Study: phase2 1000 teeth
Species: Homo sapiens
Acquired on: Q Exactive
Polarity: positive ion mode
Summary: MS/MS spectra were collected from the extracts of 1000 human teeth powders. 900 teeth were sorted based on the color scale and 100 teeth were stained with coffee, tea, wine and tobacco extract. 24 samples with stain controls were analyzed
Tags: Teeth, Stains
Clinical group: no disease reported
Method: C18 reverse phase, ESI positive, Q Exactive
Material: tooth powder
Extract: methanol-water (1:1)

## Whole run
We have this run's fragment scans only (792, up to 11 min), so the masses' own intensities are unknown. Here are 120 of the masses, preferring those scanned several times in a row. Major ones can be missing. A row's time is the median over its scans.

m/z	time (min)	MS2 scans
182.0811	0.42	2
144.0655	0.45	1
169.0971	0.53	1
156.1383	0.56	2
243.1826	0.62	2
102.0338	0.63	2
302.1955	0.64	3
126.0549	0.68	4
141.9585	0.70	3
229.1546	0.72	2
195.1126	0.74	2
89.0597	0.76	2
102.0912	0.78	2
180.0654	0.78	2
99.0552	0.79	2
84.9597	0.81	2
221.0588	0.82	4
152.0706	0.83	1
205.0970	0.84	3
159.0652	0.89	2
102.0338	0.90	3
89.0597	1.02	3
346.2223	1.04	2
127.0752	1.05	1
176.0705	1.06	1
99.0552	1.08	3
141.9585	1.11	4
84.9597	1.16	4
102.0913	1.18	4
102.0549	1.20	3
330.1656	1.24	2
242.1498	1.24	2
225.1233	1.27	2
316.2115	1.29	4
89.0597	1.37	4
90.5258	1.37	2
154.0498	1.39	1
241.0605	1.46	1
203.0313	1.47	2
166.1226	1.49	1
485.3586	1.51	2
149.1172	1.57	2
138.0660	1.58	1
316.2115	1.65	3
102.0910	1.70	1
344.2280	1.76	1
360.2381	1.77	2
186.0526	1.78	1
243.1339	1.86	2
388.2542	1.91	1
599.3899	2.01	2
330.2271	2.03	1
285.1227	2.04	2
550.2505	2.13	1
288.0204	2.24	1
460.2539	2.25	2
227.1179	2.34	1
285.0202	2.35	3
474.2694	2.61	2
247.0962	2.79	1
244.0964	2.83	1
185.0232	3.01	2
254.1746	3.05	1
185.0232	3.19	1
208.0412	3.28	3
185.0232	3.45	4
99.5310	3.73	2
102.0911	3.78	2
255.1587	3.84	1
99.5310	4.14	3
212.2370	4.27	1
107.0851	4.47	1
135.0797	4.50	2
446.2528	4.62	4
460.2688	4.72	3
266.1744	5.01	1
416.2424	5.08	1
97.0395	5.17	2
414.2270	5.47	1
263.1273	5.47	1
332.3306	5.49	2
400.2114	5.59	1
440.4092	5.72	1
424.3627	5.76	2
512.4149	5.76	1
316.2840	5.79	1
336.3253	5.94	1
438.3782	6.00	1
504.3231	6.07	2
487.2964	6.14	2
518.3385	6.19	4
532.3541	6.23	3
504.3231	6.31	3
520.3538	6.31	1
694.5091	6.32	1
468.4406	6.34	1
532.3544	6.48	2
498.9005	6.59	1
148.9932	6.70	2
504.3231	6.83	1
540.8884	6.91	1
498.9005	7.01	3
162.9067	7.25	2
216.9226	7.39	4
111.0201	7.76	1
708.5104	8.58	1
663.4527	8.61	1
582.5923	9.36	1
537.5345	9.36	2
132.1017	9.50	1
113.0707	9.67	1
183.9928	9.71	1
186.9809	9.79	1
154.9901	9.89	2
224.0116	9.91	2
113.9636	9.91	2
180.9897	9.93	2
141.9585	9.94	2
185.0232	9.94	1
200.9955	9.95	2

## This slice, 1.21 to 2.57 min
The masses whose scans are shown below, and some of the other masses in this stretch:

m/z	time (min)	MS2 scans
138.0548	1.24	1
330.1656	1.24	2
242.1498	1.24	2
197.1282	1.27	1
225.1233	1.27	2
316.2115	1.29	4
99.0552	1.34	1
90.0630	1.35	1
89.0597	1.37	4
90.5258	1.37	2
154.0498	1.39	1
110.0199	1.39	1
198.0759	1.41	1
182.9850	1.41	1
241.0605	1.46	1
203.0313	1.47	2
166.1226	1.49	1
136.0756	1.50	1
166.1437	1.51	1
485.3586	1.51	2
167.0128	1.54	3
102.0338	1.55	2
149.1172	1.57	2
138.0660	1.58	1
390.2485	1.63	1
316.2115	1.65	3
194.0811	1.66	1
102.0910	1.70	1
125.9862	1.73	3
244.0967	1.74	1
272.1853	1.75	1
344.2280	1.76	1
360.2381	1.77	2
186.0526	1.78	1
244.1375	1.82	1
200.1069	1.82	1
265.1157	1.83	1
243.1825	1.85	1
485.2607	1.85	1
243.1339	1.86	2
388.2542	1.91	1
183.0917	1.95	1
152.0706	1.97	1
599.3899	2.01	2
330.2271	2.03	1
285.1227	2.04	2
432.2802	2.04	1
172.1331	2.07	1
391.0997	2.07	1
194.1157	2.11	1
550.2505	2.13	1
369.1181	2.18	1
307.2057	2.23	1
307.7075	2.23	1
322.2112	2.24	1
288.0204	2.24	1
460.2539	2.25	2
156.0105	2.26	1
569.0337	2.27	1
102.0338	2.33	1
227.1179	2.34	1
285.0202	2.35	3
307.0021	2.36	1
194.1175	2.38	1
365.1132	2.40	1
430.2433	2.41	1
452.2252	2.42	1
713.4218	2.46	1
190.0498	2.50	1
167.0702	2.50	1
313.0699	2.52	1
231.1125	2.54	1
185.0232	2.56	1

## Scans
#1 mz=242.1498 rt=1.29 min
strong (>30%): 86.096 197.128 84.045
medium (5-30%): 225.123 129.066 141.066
Tentatively CC(C)CC1NC(=O)C(CCC(N)=O)NC1=O or a related isomer (C11H19N3O3, [M+H]+). Class: Carboxylic acids and derivatives.
Assigned peaks:
- 225.123 C11H17N2O3+
- 197.128 C10H17N2O2+
- 141.066 C6H9N2O2+
- 129.066 C5H9N2O2+
- 86.096 C5H12N+
- 84.045 C4H6NO+

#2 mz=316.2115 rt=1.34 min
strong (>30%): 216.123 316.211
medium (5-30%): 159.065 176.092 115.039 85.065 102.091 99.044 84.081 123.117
Tentatively COC(=O)CCC(=O)OCCN1C(C)(C)CC(O)CC1(C)C (C16H29NO5, [M+H]+).
Possible structures for C16H29NO5 [M+H]+ (probability):
- COC(=O)CCC(=O)OCCN1C(C)(C)CC(O)CC1(C)C: 0.66
- C=C(CC(=O)OC)OOCCN1C(C)(C)CC(O)CC1(C)C: 0.06
- COC(=O)CCC(=O)OCCN1C(C)(C)CCC(O)C1(C)C: 0.03
- something else: 0.25
Assigned peaks:
- 316.211 C16H30NO5+ (precursor)
- 216.123 C10H18NO4+
- 176.092 C7H14NO4+
- 159.065 C7H11O4+
- 123.117 C9H15+
- 115.039 C5H7O3+
- 102.091 C5H12NO+
- 99.044 C5H7O2+
- 85.065 C5H9O+
- 84.081 C5H10N+

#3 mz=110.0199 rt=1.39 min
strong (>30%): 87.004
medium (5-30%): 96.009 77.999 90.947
Reads as inorganic or metal-containing ion.

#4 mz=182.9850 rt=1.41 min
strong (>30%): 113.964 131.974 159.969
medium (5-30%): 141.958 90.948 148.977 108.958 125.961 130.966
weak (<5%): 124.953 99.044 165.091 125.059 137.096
Reads as inorganic or metal-containing ion.

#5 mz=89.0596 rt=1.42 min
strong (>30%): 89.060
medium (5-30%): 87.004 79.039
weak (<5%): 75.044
C4H9O2+; most likely C4H8O2 as [M+H]+. No structure assigned.

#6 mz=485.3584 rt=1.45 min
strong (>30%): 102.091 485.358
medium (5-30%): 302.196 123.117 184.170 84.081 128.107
[M+H]+ of C26H48N2O6, probably CC1(C)CC(OC(=O)CCC(=O)OC2CC(C)(C)N(CCO)C(C)(C)C2)CC(C)(C)N1CCO. Class: Piperidines.
Possible structures for C26H48N2O6 [M+H]+ (probability):
- CC1(C)CC(OC(=O)CCC(=O)OC2CC(C)(C)N(CCO)C(C)(C)C2)CC(C)(C)N1CCO: 0.72
- CCON1C(C)(C)CC(OC(=O)CCC(=O)OC2CC(C)(C)N(OCC)C(C)(C)C2)CC1(C)C: 0.04
- something else: 0.24
Assigned peaks:
- 485.358 C26H49N2O6+ (precursor)
- 302.196 C15H28NO5+ from *OC(=O)CCC(=O)OC1CC(C)(C)N(CCO)C(C)(C)C1
- 184.170 C11H22NO+ from *C1CC(C)(C)N(CCO)C(C)(C)C1
- 128.107 C7H14NO+
- 123.117 C9H15+
- 102.091 C5H12NO+
- 84.081 C5H10N+ tetrahydropyridinium (piperidine type)

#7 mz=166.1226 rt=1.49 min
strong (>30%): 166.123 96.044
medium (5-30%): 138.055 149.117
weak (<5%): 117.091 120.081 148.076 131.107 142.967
Tentative composition C10H16NO+.
Assigned peaks:
- 166.123 C10H16NO+ (precursor)
- 120.081 C8H10N+
- 96.044 C5H6NO+

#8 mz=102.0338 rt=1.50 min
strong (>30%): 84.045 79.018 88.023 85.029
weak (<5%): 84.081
No annotation.

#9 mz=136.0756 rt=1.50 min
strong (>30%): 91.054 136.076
Ion formula C8H10NO+; adduct and structure open. A better scan would help confirm this.
Assigned peaks:
- 136.076 C8H10NO+ (precursor)
- 91.054 C7H7+

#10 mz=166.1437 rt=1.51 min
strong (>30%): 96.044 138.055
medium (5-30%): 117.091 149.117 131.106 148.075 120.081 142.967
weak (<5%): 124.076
C7H20NO3+; most likely C7H16O3 as [M+NH4]+. No structure assigned.

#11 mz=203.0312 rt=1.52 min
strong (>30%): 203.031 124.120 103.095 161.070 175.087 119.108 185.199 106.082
Ion formula C9H8NaO4+; adduct and structure open. This ion alone may not settle the call.

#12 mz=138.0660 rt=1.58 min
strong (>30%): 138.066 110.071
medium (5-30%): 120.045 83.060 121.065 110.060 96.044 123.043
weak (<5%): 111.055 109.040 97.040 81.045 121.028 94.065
C6H8N3O+; most likely C6H7N3O as [M+H]+. No structure assigned.
Assigned peaks:
- 138.066 C6H8N3O+ (precursor)
- 123.043 C5H5N3O+•
- 111.055 C5H7N2O+
- 110.071 C5H8N3+
- 109.040 C5H5N2O+
- 97.040 C4H5N2O+
- 96.044 C5H6NO+
- 83.060 C4H7N2+

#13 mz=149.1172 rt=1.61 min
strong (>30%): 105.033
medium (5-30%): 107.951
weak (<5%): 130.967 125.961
Comes out with scan 10, and the two masses fit one molecule, C7H16O3, as [M+NH4]+ there and [M+H]+ here. So this ion is probably C7H17O3+.

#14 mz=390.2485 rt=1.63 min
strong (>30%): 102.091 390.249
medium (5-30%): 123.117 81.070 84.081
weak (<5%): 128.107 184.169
C19H36NO7+; most likely C19H35NO7 as [M+H]+. No structure assigned.
Assigned peaks:
- 390.249 C19H36NO7+ (precursor)
- 123.117 C9H15+
- 102.091 C5H12NO+
- 84.081 C5H10N+
- 81.070 C6H9+

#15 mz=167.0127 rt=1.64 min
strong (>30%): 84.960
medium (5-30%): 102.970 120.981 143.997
Reads as inorganic or metal-containing ion.

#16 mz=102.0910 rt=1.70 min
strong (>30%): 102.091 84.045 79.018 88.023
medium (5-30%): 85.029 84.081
Ion formula C5H12NO+; adduct and structure open.

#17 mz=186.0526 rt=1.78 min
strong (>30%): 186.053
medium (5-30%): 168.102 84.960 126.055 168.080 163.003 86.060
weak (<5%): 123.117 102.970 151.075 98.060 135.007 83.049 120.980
Tentative composition C9H9NNaO2+. This ion alone may not settle the call.

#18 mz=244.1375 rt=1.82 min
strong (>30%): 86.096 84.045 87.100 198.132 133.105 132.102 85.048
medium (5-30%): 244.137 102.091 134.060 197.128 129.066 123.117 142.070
Tentative composition C11H19N2O4+. The selected precursor is its M+1 isotope peak.

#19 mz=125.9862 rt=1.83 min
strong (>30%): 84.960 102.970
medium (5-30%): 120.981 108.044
Probably not a sample metabolite as such: calcium adduct ion, CaC3H4NO2+.

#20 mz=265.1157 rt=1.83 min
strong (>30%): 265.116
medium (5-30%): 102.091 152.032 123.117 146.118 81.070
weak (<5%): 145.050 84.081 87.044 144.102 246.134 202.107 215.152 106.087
C11H18N2NaO4+; most likely C11H18N2O4 as [M+Na]+. No structure assigned.
Possible structures for C11H18N2O4 [M+Na]+ (probability):
- Pyroglutamylleucine, CC(C)CC(NC(=O)C1CCC(=O)N1)C(=O)O: 0.10
- CC(C)CC1NC(=O)C(CCC(=O)O)NC1=O: 0.07
- PyroglutamylIsoleucine, CCC(C)C(NC(=O)C1CCC(=O)N1)C(=O)O: 0.05
- something else: 0.78
Assigned peaks:
- 265.116 C11H18N2NaO4+ (precursor)
- 202.107 C9H16NO4+
- 152.032 C5H7NNaO3+
- 146.118 C7H16NO2+
- 145.050 C6H9O4+
- 144.102 C7H14NO2+
- 123.117 C9H15+
- 106.087 C4H12NO2+
- 102.091 C5H12NO+
- 87.044 C4H7O2+
- 84.081 C5H10N+
- 81.070 C6H9+

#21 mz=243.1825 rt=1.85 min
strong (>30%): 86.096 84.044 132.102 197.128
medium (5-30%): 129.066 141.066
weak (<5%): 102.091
Tentative formulas, best first: C11H23N4O2+, score 0.20. Low-mass fragments fit 141.066 C6H9N2O2+, 129.066 C5H9N2O2+, 86.096 C5H12N+, 84.044 C4H6NO+. Possible markers: 86.096 (leucine or isoleucine immonium), 84.044 (glutamate or glutamine fragment).

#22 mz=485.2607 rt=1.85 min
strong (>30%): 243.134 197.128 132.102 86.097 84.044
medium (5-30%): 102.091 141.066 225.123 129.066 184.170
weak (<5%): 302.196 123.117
Comes out with scan 20, and the two masses fit one molecule, C11H18N2O4, as [M+Na]+ there and [2M+H]+ here. The ion is then C22H37N4O8+.
Assigned peaks:
- 302.196 C15H28NO5+
- 243.134 C11H19N2O4+
- 225.123 C11H17N2O3+
- 197.128 C10H17N2O2+
- 184.170 C11H22NO+
- 141.066 C6H9N2O2+
- 132.102 C6H14NO2+
- 129.066 C5H9N2O2+
- 102.091 C5H12NO+
- 86.097 C5H12N+
- 84.044 C4H6NO+

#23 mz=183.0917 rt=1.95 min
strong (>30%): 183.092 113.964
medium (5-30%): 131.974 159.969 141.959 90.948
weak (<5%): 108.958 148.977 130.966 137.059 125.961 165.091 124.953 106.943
Reads as inorganic or metal-containing ion.

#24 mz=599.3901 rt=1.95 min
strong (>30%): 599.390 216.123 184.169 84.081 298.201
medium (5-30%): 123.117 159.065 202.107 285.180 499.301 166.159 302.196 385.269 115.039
Tentative composition C31H55N2O9+.
Assigned peaks:
- 599.390 C31H55N2O9+ (precursor)
- 499.301 C25H43N2O8+
- 385.269 C20H37N2O5+
- 302.196 C15H28NO5+
- 298.201 C16H28NO4+
- 285.180 C14H25N2O4+
- 216.123 C10H18NO4+
- 202.107 C9H16NO4+
- 184.169 C11H22NO+
- 166.159 C11H20N+
- 159.065 C7H11O4+
- 123.117 C9H15+
- 115.039 C5H7O3+
- 84.081 C5H10N+

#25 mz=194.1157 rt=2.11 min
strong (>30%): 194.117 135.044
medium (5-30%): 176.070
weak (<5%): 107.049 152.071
Low-mass fragments fit 152.071 C8H10NO2+, 107.049 C7H7O+.

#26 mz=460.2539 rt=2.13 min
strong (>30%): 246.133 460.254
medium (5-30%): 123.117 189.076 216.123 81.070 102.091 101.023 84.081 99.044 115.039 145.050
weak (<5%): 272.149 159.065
C22H38NO9+; most likely C22H37NO9 as [M+H]+. No structure assigned.
Possible structures for C22H37NO9 [M+H]+ (probability):
- COC(=O)CCC(=O)OC1CC(C)(C)N(CCOC(=O)CCC(=O)OCCO)C(C)(C)C1 (in silico): 0.20
- something else: 0.80
Assigned peaks:
- 460.254 C22H38NO9+ (precursor)
- 272.149 C13H22NO5+
- 246.133 C11H20NO5+
- 216.123 C10H18NO4+
- 189.076 C8H13O5+
- 145.050 C6H9O4+
- 123.117 C9H15+
- 115.039 C5H7O3+
- 102.091 C5H12NO+
- 101.023 C4H5O3+
- 99.044 C5H7O2+
- 84.081 C5H10N+
- 81.070 C6H9+

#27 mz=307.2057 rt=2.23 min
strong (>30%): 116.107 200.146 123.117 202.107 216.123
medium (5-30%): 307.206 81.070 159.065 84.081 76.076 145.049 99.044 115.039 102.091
Low-mass fragments fit 123.117 C9H15+, 116.107 C6H14NO+, 102.091 C5H12NO+, 99.044 C5H7O2+, 84.081 C5H10N+, 81.070 C6H9+, 76.076 C3H10NO+. Possible markers: 84.081 (lysine or pipecolate immonium).

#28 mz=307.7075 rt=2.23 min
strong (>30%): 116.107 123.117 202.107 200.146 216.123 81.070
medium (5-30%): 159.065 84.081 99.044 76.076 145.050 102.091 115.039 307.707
Low-mass fragments fit 102.091 C5H12NO+, 99.044 C5H7O2+, 84.081 C5H10N+, 81.070 C6H9+, 76.076 C3H10NO+. Possible markers: 84.081 (lysine or pipecolate immonium).

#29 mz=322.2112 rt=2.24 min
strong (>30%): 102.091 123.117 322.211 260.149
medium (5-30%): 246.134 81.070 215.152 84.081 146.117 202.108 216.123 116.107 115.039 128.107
Low-mass fragments fit 146.117 C7H16NO2+, 128.107 C7H14NO+, 123.117 C9H15+, 115.039 C5H7O3+, 102.091 C5H12NO+, 84.081 C5H10N+, 81.070 C6H9+. Possible markers: 84.081 (lysine or pipecolate immonium).

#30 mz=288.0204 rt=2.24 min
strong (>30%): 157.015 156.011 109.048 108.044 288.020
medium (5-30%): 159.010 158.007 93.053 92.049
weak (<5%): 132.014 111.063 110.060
[M+H]+ of C10H10ClN3O3S, probably Cc1onc(NS(=O)(=O)c2ccc(N)cc2)c1Cl.
Possible structures for C10H10ClN3O3S [M+H]+ (probability):
- Cc1onc(NS(=O)(=O)c2ccc(N)cc2)c1Cl: 0.73
- something else: 0.27
Assigned peaks:
- 288.020 C10H11ClN3O3S+ (precursor)
- 159.010 C6H7O3S+
- 156.011 C6H6NO2S+ from *S(=O)(=O)c1ccc(N)cc1
- 108.044 C6H6NO+
- 92.049 C6H6N+ from *c1ccc(N)cc1

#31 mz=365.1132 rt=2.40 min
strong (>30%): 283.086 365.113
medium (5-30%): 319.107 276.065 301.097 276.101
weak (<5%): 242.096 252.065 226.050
C20H17N2O5+; most likely C20H16N2O5 as [M+H]+. No structure assigned.
Assigned peaks:
- 365.113 C20H17N2O5+ (precursor)
- 319.107 C19H15N2O3+
- 301.097 C19H13N2O2+
- 283.086 C19H11N2O+
- 276.101 C18H14NO2+
- 276.065 C17H10NO3+
- 242.096 C18H12N+

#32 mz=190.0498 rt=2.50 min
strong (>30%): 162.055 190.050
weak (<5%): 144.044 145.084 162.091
C10H8NO3+; most likely C10H7NO3 as [M+H]+. No structure assigned.
Possible structures for C10H7NO3 [M+H]+ (probability):
- Kynurenic acid, O=C(O)c1cc(=O)c2ccccc2[nH]1: 0.50
- 8-hydroxy-2-quinolinecarboxylic acid, O=C(O)c1ccc2cccc(O)c2n1: 0.05
- something else: 0.45
Assigned peaks:
- 190.050 C10H8NO3+ (precursor)
- 162.055 C9H8NO2+
- 144.044 C9H6NO+

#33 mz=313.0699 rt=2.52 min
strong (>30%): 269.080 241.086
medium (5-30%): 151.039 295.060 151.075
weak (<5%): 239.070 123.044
C17H13O6+; most likely C17H12O6 as [M+H]+. No structure assigned.
Possible structures for C17H12O6 [M+H]+ (probability):
- O=C1OC(c2ccc(O)c(O)c2)=CC1=Cc1ccc(O)c(O)c1: 0.16
- O=C(O)c1cc(-c2ccc(O)c(O)c2)c2cc(O)c(O)cc2c1: 0.10
- 3',4,4'-Trihydroxypulvinone, O=C1OC(=Cc2ccc(O)c(O)c2)C(O)=C1c1ccc(O)cc1: 0.07
- Antibiotic BE 23372M, O=C1OC(c2ccc(O)c(O)c2)=CC1=Cc1cc(O)cc(O)c1: 0.07
- O=C1OC(=C(O)c2ccc(O)cc2)C=C1c1ccc(O)c(O)c1: 0.06
- something else: 0.54
Assigned peaks:
- 295.060 C17H11O5+
- 269.080 C16H13O4+
- 241.086 C15H13O3+
- 239.070 C15H11O3+
- 151.039 C8H7O3+

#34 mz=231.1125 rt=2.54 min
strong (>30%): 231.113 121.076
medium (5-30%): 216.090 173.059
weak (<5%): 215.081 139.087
C13H15N2O2+; most likely C13H14N2O2 as [M+H]+. No structure assigned.
Assigned peaks:
- 231.113 C13H15N2O2+ (precursor)
- 215.081 C12H11N2O2+
- 173.059 C11H9O2+
- 121.076 C7H9N2+

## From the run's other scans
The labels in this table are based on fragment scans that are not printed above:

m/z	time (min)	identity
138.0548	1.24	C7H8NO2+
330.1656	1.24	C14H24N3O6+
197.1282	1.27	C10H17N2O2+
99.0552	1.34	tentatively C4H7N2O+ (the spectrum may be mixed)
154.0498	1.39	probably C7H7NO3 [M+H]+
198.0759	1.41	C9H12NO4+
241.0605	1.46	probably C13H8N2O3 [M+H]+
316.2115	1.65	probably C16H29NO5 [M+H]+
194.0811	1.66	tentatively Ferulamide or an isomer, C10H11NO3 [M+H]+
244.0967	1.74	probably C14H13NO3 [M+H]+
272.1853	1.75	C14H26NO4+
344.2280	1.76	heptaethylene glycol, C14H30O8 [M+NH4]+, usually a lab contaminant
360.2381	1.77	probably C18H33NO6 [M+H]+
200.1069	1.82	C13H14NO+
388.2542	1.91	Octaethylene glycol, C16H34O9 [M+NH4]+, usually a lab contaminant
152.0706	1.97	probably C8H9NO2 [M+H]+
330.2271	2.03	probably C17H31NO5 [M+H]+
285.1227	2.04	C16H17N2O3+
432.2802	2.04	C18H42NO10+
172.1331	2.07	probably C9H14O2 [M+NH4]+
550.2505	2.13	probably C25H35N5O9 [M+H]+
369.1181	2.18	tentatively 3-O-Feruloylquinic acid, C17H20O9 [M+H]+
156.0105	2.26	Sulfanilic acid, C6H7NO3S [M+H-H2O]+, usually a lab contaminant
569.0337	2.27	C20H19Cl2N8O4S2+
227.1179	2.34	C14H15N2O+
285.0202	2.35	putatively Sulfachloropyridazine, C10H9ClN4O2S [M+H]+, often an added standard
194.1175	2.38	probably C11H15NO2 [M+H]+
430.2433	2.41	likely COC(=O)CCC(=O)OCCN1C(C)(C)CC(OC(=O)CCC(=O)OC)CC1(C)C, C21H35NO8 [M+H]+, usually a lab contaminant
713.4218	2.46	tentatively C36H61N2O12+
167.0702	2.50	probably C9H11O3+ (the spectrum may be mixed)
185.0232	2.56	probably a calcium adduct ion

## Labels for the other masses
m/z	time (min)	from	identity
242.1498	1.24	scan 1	tentatively CC(C)CC1NC(=O)C(CCC(N)=O)NC1=O or an isomer, C11H19N3O3 [M+H]+
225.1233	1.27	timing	probably [M+H-NH3]+ of the molecule that gives 242.1498 (tentatively CC(C)CC1NC(=O)C(CCC(N)=O)NC1=O or an isomer)
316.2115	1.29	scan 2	tentatively COC(=O)CCC(=O)OCCN1C(C)(C)CC(O)CC1(C)C, C16H29NO5 [M+H]+, usually a lab contaminant
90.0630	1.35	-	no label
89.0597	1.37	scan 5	probably C4H8O2 [M+H]+
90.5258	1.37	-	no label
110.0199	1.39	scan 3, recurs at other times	probably an inorganic or metal-containing ion (perhaps background, or a peak's tail)
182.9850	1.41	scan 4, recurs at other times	probably an inorganic or metal-containing ion (perhaps background, or a peak's tail)
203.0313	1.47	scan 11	probably C9H8NaO4+
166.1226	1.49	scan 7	tentatively C10H16NO+
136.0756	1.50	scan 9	probably C8H10NO+
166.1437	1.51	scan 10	probably C7H16O3 [M+NH4]+
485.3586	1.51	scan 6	likely CC1(C)CC(OC(=O)CCC(=O)OC2CC(C)(C)N(CCO)C(C)(C)C2)CC(C)(C)N1CCO, C26H48N2O6 [M+H]+, usually a lab contaminant
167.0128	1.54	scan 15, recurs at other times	probably an inorganic or metal-containing ion (perhaps background, or a peak's tail)
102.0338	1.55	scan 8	no label
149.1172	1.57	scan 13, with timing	probably [M+H]+ of the molecule that gives 166.1437 (C7H16O3)
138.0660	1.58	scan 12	probably C6H7N3O [M+H]+
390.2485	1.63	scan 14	probably C19H35NO7 [M+H]+
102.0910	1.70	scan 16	probably C5H12NO+
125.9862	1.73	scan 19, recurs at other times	probably a calcium adduct ion (perhaps background, or a peak's tail)
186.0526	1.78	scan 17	tentatively C9H9NNaO2+
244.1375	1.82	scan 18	perhaps an isotope peak of C11H19N2O4+
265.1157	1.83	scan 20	probably C11H18N2O4 [M+Na]+
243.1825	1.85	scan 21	no label
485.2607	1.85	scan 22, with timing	probably [2M+H]+ of the molecule that gives 265.1157 (C11H18N2O4)
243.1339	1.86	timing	probably [M+H]+ of the molecule that gives 265.1157 (C11H18N2O4)
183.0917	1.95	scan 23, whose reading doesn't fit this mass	no label
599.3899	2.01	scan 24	tentatively C31H55N2O9+
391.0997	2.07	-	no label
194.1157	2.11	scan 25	no label
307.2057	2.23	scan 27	no label
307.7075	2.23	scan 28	no label
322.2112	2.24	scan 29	no label
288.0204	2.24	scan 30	likely Cc1onc(NS(=O)(=O)c2ccc(N)cc2)c1Cl, C10H10ClN3O3S [M+H]+, often an added standard
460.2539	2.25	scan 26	probably C22H37NO9 [M+H]+
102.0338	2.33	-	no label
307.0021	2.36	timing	probably [M+Na]+ of the molecule that gives 285.0202 (putatively Sulfachloropyridazine), often an added standard
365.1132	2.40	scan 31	probably C20H16N2O5 [M+H]+
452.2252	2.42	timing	probably [M+Na]+ of the molecule that gives 430.2433 (C21H35NO8), usually a lab contaminant
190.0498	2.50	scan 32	probably C10H7NO3 [M+H]+
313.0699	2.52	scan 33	probably C17H12O6 [M+H]+
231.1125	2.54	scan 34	probably C13H14N2O2 [M+H]+

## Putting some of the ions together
- At 1.24 min, 2 masses probably come from one molecule, tentatively CC(C)CC1NC(=O)C(CCC(N)=O)NC1=O or an isomer (C11H19N3O3): 242.1498 [M+H]+ and 225.1233 [M+H-NH3]+.
- At 1.51 min, 2 masses probably come from one molecule, C7H16O3: 166.1437 [M+NH4]+ and 149.1172 [M+H]+.
- At 1.83 min, 3 masses probably come from one molecule, C11H18N2O4: 265.1157 [M+Na]+, 243.1339 [M+H]+ and 485.2607 [2M+H]+.
- At 2.35 min, 2 masses probably come from one molecule, putatively Sulfachloropyridazine (C10H9ClN4O2S), often an added standard: 285.0202 [M+H]+ and 307.0021 [M+Na]+.
- At 2.41 min, 2 masses probably come from one molecule, likely COC(=O)CCC(=O)OCCN1C(C)(C)CC(OC(=O)CCC(=O)OC)CC1(C)C (C21H35NO8), usually a lab contaminant: 430.2433 [M+H]+ and 452.2252 [M+Na]+.